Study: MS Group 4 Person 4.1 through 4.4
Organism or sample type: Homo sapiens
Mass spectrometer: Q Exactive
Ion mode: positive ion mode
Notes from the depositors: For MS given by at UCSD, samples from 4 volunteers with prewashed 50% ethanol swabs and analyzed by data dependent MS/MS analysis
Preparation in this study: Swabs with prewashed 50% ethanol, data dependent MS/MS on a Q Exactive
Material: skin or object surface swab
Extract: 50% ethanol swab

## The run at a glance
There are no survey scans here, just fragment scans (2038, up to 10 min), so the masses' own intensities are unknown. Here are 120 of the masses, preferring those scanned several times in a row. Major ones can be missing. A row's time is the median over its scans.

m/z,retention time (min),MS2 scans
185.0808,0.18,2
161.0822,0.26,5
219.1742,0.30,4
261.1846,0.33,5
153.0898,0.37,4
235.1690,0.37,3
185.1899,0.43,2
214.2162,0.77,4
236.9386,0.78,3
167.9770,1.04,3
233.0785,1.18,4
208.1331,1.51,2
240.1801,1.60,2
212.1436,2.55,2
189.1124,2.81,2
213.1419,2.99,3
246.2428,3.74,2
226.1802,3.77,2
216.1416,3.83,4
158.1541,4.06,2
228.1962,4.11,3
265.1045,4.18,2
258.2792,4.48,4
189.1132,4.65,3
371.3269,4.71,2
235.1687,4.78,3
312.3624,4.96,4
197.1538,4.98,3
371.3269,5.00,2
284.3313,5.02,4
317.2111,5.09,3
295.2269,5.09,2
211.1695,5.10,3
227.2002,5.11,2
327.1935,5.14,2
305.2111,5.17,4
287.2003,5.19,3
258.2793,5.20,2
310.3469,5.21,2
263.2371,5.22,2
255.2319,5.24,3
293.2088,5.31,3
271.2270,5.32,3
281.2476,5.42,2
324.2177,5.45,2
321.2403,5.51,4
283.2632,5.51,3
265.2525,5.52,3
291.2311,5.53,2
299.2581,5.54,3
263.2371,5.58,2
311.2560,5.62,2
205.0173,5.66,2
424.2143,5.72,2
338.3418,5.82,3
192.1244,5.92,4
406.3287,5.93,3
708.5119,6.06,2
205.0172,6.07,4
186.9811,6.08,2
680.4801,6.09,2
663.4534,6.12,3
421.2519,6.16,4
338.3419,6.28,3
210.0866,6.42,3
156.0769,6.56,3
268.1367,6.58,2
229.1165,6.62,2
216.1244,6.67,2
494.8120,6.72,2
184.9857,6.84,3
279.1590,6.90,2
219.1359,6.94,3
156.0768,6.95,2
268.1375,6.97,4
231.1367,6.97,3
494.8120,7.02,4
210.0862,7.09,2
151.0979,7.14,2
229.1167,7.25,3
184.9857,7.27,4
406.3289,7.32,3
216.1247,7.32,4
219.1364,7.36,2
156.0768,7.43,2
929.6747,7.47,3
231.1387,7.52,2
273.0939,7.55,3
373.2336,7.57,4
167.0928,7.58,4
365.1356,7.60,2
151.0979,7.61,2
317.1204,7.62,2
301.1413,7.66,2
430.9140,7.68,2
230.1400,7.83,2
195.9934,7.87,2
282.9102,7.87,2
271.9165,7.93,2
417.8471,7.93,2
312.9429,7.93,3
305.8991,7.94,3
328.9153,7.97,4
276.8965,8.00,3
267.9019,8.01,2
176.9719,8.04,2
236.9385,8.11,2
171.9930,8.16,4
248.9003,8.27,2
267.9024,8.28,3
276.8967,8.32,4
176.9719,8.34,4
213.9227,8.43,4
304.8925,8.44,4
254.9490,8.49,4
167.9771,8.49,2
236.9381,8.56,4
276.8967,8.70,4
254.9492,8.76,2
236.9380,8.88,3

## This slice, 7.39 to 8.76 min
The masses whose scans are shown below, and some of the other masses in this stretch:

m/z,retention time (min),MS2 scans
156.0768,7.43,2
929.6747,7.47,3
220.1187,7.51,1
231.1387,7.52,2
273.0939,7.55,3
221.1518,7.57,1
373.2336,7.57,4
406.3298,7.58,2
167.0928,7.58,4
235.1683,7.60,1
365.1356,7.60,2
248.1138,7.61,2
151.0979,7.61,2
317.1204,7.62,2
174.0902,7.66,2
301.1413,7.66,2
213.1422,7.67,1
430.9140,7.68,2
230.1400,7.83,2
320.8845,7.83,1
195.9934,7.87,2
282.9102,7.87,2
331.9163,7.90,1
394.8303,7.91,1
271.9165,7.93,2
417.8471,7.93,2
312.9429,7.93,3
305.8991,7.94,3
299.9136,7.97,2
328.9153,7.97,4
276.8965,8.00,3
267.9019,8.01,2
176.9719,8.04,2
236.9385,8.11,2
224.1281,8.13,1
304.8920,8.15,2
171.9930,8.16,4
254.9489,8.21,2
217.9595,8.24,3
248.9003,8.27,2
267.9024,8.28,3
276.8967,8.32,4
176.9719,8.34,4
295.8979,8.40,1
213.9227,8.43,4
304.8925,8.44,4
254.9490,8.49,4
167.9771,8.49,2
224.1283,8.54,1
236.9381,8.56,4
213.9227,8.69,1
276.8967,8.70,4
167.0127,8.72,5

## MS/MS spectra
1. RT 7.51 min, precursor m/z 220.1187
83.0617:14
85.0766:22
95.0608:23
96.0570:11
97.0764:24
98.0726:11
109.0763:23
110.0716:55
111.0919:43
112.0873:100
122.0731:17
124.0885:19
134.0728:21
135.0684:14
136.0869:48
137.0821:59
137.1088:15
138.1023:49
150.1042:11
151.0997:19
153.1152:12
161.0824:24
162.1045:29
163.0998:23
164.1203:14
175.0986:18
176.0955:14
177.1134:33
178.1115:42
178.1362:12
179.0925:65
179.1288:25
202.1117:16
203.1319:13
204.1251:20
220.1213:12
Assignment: Tentative composition C10H14N5O+.
Peaks: 220.1213 C10H14N5O+ (precursor); 179.0925 C8H11N4O+ (loss of C2H3N); 175.0986 C9H11N4+ (loss of CH3NO); 161.0824 C8H9N4+ (loss of C2H5NO); 138.1023 C7H12N3+ (loss of C3H2N2O); 137.1088 C8H13N2+ (loss of C2HN3O); 137.0821 C6H9N4+ (loss of C4H5NO); 136.0869 C7H10N3+ (loss of C3H4N2O); 135.0684 C8H9NO+•; 112.0873 C5H10N3+; 111.0919 C6H11N2+; 110.0716 C5H8N3+; 109.0763 C6H9N2+; 97.0764 C5H9N2+; 95.0608 C5H7N2+; 85.0766 C4H9N2+

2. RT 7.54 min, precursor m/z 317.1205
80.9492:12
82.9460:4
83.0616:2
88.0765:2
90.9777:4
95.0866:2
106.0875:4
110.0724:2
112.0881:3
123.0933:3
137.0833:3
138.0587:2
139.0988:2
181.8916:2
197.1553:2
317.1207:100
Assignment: Tentative composition C12H22NaO8+. This spectrum alone may not be enough to confirm it.

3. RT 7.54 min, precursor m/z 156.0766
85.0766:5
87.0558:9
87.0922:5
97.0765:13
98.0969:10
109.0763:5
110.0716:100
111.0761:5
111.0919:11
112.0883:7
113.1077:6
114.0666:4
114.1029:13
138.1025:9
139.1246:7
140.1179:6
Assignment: [M+H]+ of C6H9N3O2; best candidate, uncertain: histidine, NC(Cc1c[nH]cn1)C(=O)O.
Candidates for C6H9N3O2 [M+H]+, with the chance of each: histidine, NC(Cc1c[nH]cn1)C(=O)O (0.54); other (0.46)
Peaks: 114.0666 C4H8N3O+ (loss of C2H2O); 112.0883 C5H10N3+ (loss of CO2); 110.0716 C5H8N3+ (loss of CH2O2); 97.0765 C5H9N2+ (loss of CHNO2); 87.0558 C3H7N2O+ (loss of C3H3NO); 85.0766 C4H9N2+ (loss of C2HNO2)

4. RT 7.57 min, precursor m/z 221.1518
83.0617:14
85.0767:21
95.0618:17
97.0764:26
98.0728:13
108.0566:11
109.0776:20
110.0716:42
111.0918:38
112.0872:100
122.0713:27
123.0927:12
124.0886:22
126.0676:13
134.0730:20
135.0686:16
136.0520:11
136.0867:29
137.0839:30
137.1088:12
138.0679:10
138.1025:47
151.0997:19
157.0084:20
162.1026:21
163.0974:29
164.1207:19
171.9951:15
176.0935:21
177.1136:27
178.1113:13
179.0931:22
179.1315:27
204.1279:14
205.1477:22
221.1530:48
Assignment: Tentative composition C10H17N6+. This spectrum alone may not be enough to confirm it.
Peaks: 221.1530 C10H17N6+ (precursor); 176.0935 C8H10N5+ (loss of C2H7N); 162.1026 C9H12N3+ (loss of CH5N3); 138.1025 C7H12N3+ (loss of C3H5N3); 137.1088 C8H13N2+ (loss of C2H4N4); 136.0867 C7H10N3+ (loss of C3H7N3); 123.0927 C7H11N2+ (loss of C3H6N4); 122.0713 C6H8N3+ (loss of C4H9N3); 112.0872 C5H10N3+; 111.0918 C6H11N2+; 110.0716 C5H8N3+; 108.0566 C5H6N3+; 97.0764 C5H9N2+; 85.0767 C4H9N2+; 83.0617 C4H7N2+

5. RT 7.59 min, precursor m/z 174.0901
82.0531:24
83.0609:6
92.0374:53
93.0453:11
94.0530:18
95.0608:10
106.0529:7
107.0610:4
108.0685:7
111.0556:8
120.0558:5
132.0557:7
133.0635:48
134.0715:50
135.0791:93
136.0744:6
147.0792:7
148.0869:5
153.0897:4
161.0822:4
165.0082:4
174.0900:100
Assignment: Small ions: 134.0715 C7H8N3+, 132.0557 C7H6N3+. Formula: undetermined. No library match.

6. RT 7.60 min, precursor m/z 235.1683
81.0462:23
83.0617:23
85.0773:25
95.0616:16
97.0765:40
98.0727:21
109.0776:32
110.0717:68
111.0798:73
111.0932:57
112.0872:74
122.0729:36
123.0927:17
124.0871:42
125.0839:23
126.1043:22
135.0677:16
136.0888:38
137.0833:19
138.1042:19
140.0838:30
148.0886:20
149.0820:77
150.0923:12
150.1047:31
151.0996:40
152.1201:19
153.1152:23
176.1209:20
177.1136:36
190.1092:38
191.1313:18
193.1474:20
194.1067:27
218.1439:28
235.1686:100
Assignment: Small ions: 124.0871 C6H10N3+, 112.0872 C5H10N3+, 110.0717 C5H8N3+. Often a marker: 110.0717 (histidine immonium); isomers are possible. Formula: undetermined. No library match.

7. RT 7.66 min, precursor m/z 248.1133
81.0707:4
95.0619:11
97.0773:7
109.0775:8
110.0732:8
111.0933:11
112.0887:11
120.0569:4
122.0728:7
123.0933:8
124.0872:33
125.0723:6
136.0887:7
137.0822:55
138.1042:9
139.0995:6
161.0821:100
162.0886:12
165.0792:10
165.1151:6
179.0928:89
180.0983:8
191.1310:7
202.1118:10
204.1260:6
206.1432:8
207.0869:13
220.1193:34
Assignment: Precursor loses CO to 220.1193. Small ions: 124.0872 C6H10N3+. Formula: undetermined. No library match.

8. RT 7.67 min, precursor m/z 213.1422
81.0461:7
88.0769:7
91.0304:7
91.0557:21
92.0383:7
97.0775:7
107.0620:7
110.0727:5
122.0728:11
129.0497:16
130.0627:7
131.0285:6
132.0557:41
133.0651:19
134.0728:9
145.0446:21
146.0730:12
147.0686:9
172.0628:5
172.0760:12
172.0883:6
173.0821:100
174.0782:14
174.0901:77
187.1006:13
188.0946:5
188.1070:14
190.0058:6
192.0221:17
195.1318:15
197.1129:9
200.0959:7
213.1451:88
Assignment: Precursor loses H2O to 195.1318. Formula: undetermined. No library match.

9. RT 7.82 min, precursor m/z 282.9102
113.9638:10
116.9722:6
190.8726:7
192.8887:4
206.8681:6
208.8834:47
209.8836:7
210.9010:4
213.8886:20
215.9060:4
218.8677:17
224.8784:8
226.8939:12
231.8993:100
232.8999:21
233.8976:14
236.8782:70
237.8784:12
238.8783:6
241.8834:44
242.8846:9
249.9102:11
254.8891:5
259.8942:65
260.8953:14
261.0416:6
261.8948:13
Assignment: Likely inorganic or metal-containing ion.

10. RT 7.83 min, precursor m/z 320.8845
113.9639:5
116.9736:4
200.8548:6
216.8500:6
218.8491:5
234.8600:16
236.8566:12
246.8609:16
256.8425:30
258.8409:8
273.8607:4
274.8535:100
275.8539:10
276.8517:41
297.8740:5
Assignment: Likely inorganic or metal-containing ion.

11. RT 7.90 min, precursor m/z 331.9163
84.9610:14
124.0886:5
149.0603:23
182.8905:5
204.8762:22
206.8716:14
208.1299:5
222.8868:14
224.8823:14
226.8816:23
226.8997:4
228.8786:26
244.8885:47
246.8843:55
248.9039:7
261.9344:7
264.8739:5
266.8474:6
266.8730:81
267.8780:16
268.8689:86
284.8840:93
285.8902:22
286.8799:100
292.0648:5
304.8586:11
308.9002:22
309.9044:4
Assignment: Likely inorganic or metal-containing ion.

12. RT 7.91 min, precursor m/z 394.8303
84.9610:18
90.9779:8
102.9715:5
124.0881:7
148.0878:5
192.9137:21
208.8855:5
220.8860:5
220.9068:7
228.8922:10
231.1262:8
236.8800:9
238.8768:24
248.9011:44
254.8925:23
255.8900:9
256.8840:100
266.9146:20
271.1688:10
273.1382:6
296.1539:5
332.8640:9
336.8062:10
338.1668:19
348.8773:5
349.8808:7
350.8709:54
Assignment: Likely inorganic or metal-containing ion.

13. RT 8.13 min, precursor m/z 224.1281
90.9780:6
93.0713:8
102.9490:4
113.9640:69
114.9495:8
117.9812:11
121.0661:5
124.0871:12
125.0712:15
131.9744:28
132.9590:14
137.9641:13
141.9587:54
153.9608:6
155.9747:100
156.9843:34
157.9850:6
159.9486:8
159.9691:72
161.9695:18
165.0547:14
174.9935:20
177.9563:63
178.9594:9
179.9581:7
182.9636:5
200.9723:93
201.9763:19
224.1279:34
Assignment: Tentative composition C12H18NO3+. This spectrum alone may not be enough to confirm it. Some main peaks are unassigned, so the spectrum may be mixed.

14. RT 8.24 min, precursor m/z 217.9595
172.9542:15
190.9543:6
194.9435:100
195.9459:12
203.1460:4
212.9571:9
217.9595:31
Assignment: Likely inorganic or metal-containing ion.

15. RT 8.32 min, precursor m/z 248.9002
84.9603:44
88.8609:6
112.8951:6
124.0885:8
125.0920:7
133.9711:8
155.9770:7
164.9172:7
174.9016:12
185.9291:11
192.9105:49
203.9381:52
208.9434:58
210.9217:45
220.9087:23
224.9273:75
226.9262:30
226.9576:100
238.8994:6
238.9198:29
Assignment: Likely inorganic or metal-containing ion.

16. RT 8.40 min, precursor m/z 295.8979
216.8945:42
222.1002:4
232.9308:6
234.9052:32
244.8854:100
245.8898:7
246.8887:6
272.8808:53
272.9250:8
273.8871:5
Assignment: Likely inorganic or metal-containing ion.

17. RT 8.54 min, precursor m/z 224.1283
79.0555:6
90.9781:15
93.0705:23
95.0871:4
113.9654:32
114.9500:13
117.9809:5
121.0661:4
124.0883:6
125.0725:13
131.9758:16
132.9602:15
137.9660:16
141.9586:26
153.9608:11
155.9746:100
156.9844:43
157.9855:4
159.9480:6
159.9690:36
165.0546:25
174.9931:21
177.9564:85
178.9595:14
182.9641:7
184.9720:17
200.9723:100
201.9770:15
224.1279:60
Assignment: Tentative composition C12H18NO3+. This spectrum alone may not be enough to confirm it. Some main peaks are unassigned, so the spectrum may be mixed.

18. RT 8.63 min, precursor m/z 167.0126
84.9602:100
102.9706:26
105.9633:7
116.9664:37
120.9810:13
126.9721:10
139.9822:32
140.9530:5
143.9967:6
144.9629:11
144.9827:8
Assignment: Likely inorganic or metal-containing ion.

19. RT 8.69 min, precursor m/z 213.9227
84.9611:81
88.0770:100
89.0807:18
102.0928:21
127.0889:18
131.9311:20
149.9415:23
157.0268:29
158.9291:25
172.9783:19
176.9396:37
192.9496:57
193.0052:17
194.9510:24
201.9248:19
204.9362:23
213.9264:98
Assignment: Likely inorganic or metal-containing ion.

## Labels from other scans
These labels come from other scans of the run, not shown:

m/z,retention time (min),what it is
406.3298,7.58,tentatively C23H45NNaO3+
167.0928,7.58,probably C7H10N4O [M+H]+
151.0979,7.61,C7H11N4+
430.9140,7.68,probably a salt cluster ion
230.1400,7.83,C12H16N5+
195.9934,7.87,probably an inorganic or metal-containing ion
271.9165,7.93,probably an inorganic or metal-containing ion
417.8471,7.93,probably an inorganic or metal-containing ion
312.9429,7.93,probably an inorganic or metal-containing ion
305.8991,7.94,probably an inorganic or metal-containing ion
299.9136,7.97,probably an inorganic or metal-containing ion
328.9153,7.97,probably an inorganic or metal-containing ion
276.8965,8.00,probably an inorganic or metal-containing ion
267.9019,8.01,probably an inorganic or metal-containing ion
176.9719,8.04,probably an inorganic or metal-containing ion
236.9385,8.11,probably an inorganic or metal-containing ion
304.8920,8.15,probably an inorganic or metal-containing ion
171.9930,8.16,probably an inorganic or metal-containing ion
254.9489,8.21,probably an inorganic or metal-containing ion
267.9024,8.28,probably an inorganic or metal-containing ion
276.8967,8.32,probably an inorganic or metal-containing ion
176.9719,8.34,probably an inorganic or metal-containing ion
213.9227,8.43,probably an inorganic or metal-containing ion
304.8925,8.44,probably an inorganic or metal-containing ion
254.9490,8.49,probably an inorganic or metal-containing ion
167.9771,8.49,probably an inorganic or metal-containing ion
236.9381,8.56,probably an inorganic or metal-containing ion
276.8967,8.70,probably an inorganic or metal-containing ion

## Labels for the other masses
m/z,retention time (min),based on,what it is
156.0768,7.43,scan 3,"tentatively histidine, C6H9N3O2 [M+H]+"
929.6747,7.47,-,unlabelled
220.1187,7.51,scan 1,tentatively C10H14N5O+
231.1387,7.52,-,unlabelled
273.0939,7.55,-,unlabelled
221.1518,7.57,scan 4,tentatively C10H17N6+
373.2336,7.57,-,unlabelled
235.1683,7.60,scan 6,unlabelled
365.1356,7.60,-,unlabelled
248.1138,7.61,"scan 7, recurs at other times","unlabelled (perhaps background, or a peak's tail)"
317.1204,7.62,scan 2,tentatively C12H22NaO8+
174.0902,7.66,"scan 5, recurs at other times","unlabelled (perhaps background, or a peak's tail)"
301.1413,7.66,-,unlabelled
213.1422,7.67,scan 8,unlabelled
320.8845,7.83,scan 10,probably an inorganic or metal-containing ion
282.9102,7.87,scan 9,probably an inorganic or metal-containing ion
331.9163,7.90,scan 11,probably an inorganic or metal-containing ion
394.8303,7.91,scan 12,probably an inorganic or metal-containing ion
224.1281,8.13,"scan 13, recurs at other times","tentatively C12H18NO3+ (the spectrum may be mixed) (perhaps background, or a peak's tail)"
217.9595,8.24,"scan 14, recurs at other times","probably an inorganic or metal-containing ion (perhaps background, or a peak's tail)"
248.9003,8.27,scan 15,probably an inorganic or metal-containing ion
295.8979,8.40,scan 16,probably an inorganic or metal-containing ion
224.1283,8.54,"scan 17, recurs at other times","tentatively C12H18NO3+ (the spectrum may be mixed) (perhaps background, or a peak's tail)"
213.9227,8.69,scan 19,probably an inorganic or metal-containing ion
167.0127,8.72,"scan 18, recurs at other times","probably an inorganic or metal-containing ion (perhaps background, or a peak's tail)"